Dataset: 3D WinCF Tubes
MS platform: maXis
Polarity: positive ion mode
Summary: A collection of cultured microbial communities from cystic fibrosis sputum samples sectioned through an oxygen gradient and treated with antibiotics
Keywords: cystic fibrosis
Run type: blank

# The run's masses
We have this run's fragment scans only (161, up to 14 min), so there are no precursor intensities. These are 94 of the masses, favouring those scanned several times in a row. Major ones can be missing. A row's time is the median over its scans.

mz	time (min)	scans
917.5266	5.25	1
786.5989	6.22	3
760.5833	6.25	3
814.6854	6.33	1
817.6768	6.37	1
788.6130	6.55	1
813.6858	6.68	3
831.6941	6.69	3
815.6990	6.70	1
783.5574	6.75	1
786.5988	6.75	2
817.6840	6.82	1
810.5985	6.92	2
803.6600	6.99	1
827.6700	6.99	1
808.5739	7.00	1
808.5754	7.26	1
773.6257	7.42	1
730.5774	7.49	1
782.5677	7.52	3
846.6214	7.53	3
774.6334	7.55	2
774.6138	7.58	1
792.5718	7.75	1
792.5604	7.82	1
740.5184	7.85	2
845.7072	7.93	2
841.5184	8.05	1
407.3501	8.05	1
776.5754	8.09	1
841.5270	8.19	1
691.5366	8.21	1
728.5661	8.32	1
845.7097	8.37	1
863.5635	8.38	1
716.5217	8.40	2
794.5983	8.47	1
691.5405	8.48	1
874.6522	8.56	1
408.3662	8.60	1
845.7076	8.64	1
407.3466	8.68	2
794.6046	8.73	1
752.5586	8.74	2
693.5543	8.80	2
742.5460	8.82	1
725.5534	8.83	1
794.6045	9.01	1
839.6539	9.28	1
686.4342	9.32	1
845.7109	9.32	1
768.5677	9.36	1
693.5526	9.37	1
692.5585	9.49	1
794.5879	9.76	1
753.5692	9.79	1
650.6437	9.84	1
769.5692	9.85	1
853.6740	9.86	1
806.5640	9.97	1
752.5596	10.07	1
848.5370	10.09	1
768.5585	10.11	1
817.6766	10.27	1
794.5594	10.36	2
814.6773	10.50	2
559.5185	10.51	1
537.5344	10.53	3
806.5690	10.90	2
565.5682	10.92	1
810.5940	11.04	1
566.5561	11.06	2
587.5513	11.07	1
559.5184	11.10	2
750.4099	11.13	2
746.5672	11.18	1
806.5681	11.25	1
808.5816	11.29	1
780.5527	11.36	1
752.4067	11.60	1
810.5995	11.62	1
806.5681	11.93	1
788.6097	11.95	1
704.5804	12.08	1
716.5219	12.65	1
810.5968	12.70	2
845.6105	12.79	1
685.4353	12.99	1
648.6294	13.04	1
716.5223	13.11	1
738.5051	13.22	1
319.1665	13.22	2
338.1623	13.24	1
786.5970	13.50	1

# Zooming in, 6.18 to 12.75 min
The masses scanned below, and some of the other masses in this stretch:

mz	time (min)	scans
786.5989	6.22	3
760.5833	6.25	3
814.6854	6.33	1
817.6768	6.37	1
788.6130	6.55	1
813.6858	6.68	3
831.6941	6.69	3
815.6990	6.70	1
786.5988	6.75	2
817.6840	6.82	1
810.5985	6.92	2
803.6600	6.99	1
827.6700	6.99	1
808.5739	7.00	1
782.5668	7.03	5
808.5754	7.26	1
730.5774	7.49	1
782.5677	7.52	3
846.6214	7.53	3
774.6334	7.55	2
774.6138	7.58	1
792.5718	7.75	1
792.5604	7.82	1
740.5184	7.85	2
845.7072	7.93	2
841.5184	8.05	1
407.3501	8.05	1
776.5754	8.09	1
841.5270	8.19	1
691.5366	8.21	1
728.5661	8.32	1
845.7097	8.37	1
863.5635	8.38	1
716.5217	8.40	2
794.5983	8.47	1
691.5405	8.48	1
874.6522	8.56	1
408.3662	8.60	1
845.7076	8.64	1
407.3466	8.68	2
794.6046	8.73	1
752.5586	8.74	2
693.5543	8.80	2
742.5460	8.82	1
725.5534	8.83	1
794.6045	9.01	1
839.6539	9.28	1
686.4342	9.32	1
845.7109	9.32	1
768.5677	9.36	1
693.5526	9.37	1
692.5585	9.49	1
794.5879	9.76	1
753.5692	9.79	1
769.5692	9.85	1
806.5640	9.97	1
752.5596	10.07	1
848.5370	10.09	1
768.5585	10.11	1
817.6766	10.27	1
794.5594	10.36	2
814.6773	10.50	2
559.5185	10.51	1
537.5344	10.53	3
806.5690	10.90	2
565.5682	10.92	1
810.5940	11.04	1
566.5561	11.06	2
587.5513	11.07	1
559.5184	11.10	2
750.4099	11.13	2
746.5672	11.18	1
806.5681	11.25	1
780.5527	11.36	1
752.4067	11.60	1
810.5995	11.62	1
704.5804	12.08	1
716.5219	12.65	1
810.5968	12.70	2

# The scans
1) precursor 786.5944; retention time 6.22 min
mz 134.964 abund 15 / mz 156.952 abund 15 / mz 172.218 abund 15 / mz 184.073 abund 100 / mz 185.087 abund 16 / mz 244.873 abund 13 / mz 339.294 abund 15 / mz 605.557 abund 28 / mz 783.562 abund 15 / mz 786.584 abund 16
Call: Tentative composition C44H85NO8P+. A better scan would help confirm this.

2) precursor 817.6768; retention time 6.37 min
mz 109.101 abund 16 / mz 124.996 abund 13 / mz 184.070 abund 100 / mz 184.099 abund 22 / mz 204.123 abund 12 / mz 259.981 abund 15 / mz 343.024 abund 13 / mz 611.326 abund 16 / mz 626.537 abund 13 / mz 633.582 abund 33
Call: Tentative composition C46H94N2O7P+.

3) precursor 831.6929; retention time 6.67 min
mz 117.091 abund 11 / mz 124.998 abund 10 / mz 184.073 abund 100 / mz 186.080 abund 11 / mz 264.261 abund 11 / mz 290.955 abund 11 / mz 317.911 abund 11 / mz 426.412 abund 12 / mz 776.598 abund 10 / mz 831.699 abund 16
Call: A weak lead: SM 42:1;O3, C47H95N2O7P, [M+H]+. (p = 0.57).
Peaks: 117.091 C6H13O2+; 124.998 C4HN2O3+; 831.699 C47H96N2O7P+ (precursor)

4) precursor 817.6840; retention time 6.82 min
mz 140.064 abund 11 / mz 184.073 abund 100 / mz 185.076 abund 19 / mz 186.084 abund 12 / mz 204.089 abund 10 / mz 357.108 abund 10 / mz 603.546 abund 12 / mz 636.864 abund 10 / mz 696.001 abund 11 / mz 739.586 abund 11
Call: Tentative composition C46H94N2O7P+. A better scan would help confirm this. (p = 0.71).
Peaks: 603.546 C36H76O4P+

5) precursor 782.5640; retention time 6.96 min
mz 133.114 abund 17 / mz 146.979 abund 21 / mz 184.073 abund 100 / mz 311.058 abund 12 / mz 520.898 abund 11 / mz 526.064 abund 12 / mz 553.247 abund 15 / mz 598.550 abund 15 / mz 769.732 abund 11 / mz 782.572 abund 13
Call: A weak lead: PC 36:4, C44H80NO8P, [M+H]+. A better scan would help confirm this. (p = 0.68)

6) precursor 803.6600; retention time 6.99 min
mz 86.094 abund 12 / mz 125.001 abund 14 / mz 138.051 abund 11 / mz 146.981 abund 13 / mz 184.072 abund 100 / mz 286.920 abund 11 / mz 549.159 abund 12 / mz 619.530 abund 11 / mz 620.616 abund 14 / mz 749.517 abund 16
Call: Tentative composition C45H92N2O7P+.

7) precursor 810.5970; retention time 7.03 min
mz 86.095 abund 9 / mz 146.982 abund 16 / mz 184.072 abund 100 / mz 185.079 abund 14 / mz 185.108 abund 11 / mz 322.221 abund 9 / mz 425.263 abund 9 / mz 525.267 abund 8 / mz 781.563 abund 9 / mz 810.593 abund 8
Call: C46H85NO8P+; most likely C46H84NO8P as [M+H]+. No structure assigned. (p = 0.82). Likely class: Glycerophospholipids.
Peaks: 86.095 C5H12N+; 425.263 C20H42O7P+; 810.593 C46H85NO8P+ (precursor)

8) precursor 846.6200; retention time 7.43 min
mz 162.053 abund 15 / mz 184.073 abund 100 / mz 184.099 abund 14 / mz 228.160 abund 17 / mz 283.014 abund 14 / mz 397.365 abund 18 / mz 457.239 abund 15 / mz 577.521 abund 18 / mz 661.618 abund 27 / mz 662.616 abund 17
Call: C46H89NO10P+; most likely C46H88NO10P as [M+H]+. No structure assigned. (p = 0.74). Likely class: Glycerophospholipids.
Peaks: 162.053 C9H8NO2+; 228.160 C12H22NO3+; 397.365 C25H49O3+; 577.521 C37H69O4+; 661.618 C40H86O4P+; 662.616 C39H85NO4P+

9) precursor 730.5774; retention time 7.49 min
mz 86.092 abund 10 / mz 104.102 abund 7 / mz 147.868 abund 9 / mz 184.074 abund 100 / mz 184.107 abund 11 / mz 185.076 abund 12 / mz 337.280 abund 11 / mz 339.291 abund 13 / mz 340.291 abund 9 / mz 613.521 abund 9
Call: Tentative composition C41H81NO7P+. (p = 0.74). Likely class: Glycerophospholipids.
Peaks: 613.521 C40H69O4+

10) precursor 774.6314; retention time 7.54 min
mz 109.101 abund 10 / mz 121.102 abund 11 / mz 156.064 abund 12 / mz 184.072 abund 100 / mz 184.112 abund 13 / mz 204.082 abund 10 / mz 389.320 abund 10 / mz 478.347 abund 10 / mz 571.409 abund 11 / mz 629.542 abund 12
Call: A weak lead: PC O-36:1, C44H88NO7P, [M+H]+. A better scan would help confirm this. (p = 0.62).
Peaks: 109.101 C8H13+; 156.064 C7H10NO3+; 184.112 C13H14N+

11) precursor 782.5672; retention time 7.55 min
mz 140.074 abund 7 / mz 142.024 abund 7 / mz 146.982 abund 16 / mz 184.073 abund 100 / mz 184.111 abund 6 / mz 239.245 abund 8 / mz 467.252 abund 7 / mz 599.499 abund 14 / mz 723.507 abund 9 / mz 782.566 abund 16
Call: Probably PC 36:4, C44H80NO8P, as [M+H]+. (p = 0.77).
Peaks: 467.252 C25H40O6P+; 599.499 C39H67O4+; 782.566 C44H81NO8P+ (precursor)

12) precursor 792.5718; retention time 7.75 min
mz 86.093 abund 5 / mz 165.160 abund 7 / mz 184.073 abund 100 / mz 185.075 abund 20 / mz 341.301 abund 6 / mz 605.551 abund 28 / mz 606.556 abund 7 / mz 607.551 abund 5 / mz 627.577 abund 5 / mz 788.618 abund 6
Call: Probably PC 34:1;O2, C42H82NO10P, as [M+H]+. (p = 0.74).
Peaks: 341.301 C21H41O3+; 605.551 C39H73O4+

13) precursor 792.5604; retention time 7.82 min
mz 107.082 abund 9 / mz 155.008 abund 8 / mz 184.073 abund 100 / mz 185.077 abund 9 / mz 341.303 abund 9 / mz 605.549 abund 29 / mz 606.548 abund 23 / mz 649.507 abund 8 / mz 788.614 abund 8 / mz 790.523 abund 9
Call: Tentative composition C45H79NO8P+.
Peaks: 341.303 C21H41O3+; 605.549 C39H73O4+

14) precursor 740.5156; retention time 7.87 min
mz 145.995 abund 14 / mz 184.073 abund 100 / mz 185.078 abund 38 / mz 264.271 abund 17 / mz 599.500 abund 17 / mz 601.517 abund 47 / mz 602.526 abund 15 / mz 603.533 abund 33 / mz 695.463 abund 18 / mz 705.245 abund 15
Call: Tentative composition C41H75NO8P+. A better scan would help confirm this.

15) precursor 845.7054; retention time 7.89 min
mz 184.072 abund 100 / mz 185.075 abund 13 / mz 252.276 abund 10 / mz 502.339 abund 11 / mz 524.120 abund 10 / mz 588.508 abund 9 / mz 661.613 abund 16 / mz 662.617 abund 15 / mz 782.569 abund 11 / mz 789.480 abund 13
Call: A weak lead: PC O-40:2, C48H94NO7P, [M+NH4]+. A better scan would help confirm this. (p = 0.68).
Peaks: 588.508 C34H71NO4P+; 661.613 C43H81O4+

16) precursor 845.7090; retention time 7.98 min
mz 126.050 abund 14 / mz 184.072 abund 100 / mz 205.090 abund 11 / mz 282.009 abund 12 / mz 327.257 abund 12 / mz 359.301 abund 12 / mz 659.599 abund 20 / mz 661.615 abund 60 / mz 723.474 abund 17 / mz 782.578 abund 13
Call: Probably PC O-40:2, C48H94NO7P, as [M+NH4]+. (p = 0.74).
Peaks: 661.615 C43H81O4+

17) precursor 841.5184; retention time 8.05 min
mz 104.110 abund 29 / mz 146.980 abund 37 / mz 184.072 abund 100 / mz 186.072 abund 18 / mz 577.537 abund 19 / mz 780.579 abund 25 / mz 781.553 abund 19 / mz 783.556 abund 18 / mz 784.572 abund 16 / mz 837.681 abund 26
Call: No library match. Formula: undetermined.

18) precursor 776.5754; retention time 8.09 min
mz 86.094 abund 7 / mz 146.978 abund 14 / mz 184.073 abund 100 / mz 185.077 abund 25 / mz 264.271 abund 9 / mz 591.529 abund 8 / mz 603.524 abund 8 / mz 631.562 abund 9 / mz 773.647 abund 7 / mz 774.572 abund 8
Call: Tentative composition C42H83NO9P+. A better scan would help confirm this. (p = 0.85).
Peaks: 631.562 C41H75O4+

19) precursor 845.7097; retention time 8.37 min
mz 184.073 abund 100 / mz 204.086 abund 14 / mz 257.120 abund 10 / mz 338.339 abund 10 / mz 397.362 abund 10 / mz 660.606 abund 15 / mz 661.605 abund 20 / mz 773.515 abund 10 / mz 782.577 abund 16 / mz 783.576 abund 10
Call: Probably PC O-40:2, C48H94NO7P, as [M+NH4]+. (p = 0.74).
Peaks: 338.339 C22H44NO+

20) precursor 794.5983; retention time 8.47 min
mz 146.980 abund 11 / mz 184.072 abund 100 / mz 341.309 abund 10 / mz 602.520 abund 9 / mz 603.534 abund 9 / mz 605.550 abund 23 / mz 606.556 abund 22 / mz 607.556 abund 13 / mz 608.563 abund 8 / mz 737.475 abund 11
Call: A weak lead: PC O-38:5, C46H84NO7P, [M+H]+. A better scan would help confirm this. (p = 0.53).
Peaks: 602.520 C35H73NO4P+; 603.534 C39H71O4+; 605.550 C39H73O4+

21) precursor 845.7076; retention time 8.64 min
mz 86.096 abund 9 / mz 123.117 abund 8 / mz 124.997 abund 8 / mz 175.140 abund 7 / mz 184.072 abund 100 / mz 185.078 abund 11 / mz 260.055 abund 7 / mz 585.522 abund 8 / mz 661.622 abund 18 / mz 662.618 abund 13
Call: Probably PC O-40:2, C48H94NO7P, as [M+NH4]+. (p = 0.74).
Peaks: 86.096 C5H12N+; 123.117 C9H15+; 124.997 C4HN2O3+

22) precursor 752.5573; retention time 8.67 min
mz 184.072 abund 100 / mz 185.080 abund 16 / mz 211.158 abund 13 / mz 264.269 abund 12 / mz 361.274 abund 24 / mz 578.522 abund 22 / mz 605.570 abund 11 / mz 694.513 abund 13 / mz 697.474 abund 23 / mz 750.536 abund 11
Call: Tentative composition C43H79NO7P+. (p = 0.74). Likely class: Glycerophospholipids.
Peaks: 264.269 C18H34N+; 361.274 C23H37O3+; 578.522 C33H73NO4P+; 694.513 C40H73NO6P+ loss of C3H6O

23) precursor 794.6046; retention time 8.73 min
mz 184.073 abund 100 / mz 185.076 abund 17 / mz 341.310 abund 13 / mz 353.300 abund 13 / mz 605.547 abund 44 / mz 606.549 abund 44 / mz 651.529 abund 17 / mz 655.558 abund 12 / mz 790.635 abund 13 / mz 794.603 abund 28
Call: Probably PC O-38:5, C46H84NO7P, as [M+H]+. (p = 0.74).
Peaks: 605.547 C39H73O4+

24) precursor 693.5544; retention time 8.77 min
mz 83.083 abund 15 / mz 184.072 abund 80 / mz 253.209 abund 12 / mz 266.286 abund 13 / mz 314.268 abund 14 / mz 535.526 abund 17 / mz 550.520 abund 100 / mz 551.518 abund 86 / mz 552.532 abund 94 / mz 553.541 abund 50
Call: Composition C37H78N2O7P+; not identified further. (p = 0.96). Likely class: Organic phosphoric acids and derivatives. A better scan would help confirm this.
Peaks: 314.268 C18H36NO3+; 550.520 C35H68NO3+; 552.532 C35H70NO3+

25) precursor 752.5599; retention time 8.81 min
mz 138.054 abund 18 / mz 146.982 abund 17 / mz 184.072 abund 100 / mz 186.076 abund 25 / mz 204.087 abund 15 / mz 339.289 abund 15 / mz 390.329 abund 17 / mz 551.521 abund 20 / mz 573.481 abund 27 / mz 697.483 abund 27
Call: Tentative composition C43H79NO7P+.
Peaks: 138.054 C7H8NO2+; 339.289 C21H39O3+; 551.521 C39H67O+

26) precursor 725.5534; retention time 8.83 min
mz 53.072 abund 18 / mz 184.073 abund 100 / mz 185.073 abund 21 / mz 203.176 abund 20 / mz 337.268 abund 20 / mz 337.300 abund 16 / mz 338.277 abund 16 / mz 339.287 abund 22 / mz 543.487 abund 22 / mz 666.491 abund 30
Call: Tentative composition C41H78N2O6P+. A better scan would help confirm this.

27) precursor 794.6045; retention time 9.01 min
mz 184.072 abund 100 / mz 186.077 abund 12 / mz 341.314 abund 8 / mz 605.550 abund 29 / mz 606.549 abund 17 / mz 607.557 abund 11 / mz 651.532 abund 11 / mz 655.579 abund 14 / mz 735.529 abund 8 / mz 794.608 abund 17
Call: C46H85NO7P+; most likely C46H84NO7P as [M+H]+. No structure assigned. (p = 0.77). Likely class: Glycerophospholipids.
Peaks: 605.550 C39H73O4+; 655.579 C40H80O4P+; 735.529 C43H76O7P+ loss of C3H9N; 794.608 C46H85NO7P+ (precursor)

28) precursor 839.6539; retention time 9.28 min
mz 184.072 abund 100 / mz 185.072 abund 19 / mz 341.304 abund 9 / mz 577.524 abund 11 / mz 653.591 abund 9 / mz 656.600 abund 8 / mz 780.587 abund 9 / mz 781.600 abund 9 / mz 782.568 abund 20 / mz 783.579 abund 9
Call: Tentative composition C46H93N2NaO7P+. Another ion of the same compound would help confirm this. (p = 0.59).
Peaks: 780.587 C43H84NNaO7P+ loss of C3H9N; 781.600 C44H87NaO7P+ loss of C2H6N2

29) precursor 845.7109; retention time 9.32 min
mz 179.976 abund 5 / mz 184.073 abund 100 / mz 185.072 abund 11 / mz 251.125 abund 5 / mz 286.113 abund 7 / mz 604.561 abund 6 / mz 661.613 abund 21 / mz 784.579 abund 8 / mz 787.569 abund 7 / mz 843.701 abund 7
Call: C48H98N2O7P+; most likely C48H94NO7P as [M+NH4]+. No structure assigned. (p = 0.74).
Peaks: 604.561 C39H74NO3+; 661.613 C43H81O4+

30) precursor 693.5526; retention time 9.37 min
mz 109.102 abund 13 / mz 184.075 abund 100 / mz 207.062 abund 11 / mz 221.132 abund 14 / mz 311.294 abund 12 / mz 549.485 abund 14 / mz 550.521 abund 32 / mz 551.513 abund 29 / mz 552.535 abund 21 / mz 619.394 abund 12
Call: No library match. Candidate ion formulas, none certain: C37H78N2O7P+ 0.14. Precursor loses C2H8NO4P to 552.535. Small ions: 109.102 C8H13+.

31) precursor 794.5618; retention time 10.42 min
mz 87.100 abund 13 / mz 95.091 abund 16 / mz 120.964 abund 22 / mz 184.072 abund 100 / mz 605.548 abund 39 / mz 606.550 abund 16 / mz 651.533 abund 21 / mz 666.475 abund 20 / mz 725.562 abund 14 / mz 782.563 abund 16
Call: Tentative composition C45H81NO8P+. A better scan would help confirm this. (p = 0.59).
Peaks: 605.548 C39H73O4+

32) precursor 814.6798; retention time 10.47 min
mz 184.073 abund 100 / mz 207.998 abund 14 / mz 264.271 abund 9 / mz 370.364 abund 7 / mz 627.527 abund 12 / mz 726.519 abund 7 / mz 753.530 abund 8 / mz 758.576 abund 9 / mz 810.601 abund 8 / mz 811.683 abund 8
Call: A weak lead: SM 41:3;O2, C46H89N2O6P, [M+NH4]+. (p = 0.57).
Peaks: 370.364 C23H48NO2+

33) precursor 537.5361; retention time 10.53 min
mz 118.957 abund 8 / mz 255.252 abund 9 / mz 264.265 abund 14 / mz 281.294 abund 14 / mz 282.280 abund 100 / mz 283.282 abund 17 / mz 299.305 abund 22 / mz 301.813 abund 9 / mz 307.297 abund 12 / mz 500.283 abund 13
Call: Tentative composition C34H69N2O2+. (p = 0.57).
Peaks: 281.294 C18H37N2+; 282.280 C18H36NO+; 299.305 C18H39N2O+; 307.297 C21H39O+
Ranked candidates for C34H68N2O2 [M+H]+: N-[2-(hexadecanoylamino)ethyl]hexadecanamide, CCCCCCCCCCCCCCCC(=O)NCCNC(=O)CCCCCCCCCCCCCCC 0.29; not listed 0.71

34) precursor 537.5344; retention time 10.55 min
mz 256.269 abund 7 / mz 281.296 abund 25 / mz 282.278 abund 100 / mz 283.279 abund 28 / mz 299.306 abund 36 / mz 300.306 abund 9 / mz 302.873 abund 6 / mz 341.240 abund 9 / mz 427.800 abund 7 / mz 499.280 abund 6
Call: C34H69N2O2+; most likely C34H68N2O2 as [M+H]+. No structure assigned. A better scan would help confirm this. (p = 0.70).
Peaks: 281.296 C18H37N2+; 282.278 C18H36NO+; 299.306 C18H39N2O+
Ranked candidates for C34H68N2O2 [M+H]+: N-[2-(hexadecanoylamino)ethyl]hexadecanamide, CCCCCCCCCCCCCCCC(=O)NCCNC(=O)CCCCCCCCCCCCCCC 0.24; 2-hexyl-N-[2-(2-hexyldecanoylamino)ethyl]decanamide, CCCCCCCCC(CCCCCC)C(=O)NCCNC(=O)C(CCCCCC)CCCCCCCC 0.03; not listed 0.73

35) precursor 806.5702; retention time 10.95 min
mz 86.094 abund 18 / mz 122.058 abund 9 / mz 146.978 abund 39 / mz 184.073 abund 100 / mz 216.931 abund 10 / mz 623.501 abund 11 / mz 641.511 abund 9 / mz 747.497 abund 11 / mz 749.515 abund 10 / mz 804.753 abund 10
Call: C46H81NO8P+; most likely C46H80NO8P as [M+H]+. No structure assigned. (p = 0.81). Likely class: Glycerophospholipids.
Peaks: 122.058 C7H8NO+; 747.497 C43H72O8P+ loss of C3H9N; 749.515 C43H74O8P+ loss of C3H7N

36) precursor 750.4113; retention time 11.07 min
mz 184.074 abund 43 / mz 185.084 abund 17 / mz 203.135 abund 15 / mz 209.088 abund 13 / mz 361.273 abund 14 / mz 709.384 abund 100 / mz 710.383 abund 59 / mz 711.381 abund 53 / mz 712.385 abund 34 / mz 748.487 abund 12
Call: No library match. Formula: undetermined.

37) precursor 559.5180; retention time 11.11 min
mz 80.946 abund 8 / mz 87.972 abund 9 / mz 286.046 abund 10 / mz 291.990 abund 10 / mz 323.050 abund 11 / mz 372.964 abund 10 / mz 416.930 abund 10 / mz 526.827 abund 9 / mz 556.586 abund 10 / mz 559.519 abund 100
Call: Tentative composition C34H68N2NaO2+. Another ion of the same compound would help confirm this.

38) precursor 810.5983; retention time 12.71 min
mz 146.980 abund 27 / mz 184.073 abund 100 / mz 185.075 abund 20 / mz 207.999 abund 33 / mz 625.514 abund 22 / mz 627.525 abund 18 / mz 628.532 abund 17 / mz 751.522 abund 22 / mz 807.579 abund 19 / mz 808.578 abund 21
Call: Probably PC 38:4, C46H84NO8P, as [M+H]+. (p = 0.74).
Peaks: 207.999 C5H7NO6P+; 751.522 C43H76O8P+ loss of C3H9N

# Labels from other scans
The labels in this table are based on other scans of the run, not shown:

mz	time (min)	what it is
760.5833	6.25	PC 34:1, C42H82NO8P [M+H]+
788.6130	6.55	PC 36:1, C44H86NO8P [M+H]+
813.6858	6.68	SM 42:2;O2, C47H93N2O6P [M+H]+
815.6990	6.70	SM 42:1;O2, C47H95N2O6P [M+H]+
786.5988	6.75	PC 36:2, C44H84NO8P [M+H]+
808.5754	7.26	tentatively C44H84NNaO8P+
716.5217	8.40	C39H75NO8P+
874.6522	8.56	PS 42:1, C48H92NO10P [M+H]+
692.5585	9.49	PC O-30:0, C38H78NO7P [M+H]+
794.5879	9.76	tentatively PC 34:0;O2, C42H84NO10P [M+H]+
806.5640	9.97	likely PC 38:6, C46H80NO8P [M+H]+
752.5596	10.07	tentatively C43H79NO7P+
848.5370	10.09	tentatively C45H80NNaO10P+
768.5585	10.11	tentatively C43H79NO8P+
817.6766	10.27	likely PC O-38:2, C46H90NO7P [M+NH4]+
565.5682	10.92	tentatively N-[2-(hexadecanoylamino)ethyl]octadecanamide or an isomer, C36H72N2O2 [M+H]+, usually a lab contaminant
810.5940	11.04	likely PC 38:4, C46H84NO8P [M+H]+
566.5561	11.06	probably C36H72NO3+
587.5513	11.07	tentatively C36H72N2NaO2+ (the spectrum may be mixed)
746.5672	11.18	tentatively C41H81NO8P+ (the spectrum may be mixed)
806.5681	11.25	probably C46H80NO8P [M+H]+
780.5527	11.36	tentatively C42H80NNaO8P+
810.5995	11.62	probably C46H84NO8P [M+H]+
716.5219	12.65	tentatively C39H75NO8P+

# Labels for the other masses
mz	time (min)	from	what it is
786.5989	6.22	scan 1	tentatively C44H85NO8P+
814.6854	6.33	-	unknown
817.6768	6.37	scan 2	tentatively C46H94N2O7P+
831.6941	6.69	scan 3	tentatively SM 42:1;O3, C47H95N2O7P [M+H]+
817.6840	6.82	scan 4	tentatively C46H94N2O7P+
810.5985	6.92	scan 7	probably C46H84NO8P [M+H]+
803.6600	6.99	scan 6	tentatively C45H92N2O7P+
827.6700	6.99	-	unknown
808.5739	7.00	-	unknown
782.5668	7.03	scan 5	tentatively PC 36:4, C44H80NO8P [M+H]+
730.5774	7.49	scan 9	tentatively C41H81NO7P+
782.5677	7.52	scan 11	likely PC 36:4, C44H80NO8P [M+H]+
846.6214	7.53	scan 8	probably C46H88NO10P [M+H]+
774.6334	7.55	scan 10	tentatively PC O-36:1, C44H88NO7P [M+H]+
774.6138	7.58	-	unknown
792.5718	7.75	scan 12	likely PC 34:1;O2, C42H82NO10P [M+H]+
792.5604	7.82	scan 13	tentatively C45H79NO8P+
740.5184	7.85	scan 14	tentatively C41H75NO8P+
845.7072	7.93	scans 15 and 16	likely PC O-40:2, C48H94NO7P [M+NH4]+
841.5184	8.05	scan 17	unknown
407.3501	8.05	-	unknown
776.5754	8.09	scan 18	tentatively C42H83NO9P+
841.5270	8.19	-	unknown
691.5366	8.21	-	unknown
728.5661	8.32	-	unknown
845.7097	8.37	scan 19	likely PC O-40:2, C48H94NO7P [M+NH4]+
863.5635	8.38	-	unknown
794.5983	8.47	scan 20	tentatively PC O-38:5, C46H84NO7P [M+H]+
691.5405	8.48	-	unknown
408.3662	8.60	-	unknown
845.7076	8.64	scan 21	likely PC O-40:2, C48H94NO7P [M+NH4]+
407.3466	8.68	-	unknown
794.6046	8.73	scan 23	likely PC O-38:5, C46H84NO7P [M+H]+
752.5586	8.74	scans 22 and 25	tentatively C43H79NO7P+
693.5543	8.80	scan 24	probably C37H78N2O7P+
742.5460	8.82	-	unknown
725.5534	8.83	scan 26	tentatively C41H78N2O6P+
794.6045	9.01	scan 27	probably C46H84NO7P [M+H]+
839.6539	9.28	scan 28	tentatively C46H93N2NaO7P+
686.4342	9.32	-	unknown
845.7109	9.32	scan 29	probably C48H94NO7P [M+NH4]+
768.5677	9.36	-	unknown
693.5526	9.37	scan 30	unknown
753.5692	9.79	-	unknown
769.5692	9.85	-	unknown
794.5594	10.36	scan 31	tentatively C45H81NO8P+
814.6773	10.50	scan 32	tentatively SM 41:3;O2, C46H89N2O6P [M+NH4]+
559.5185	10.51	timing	probably [M+Na]+ of the molecule that gives 537.5344 (C34H68N2O2)
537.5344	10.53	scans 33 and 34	probably C34H68N2O2 [M+H]+
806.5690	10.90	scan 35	probably C46H80NO8P [M+H]+
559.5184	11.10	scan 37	tentatively C34H68N2NaO2+
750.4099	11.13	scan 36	unknown
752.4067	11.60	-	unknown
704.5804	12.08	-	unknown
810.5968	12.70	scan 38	likely PC 38:4, C46H84NO8P [M+H]+

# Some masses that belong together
- At 10.53 min, 2 masses probably come from one molecule, C34H68N2O2: 537.5344 [M+H]+ and 559.5185 [M+Na]+.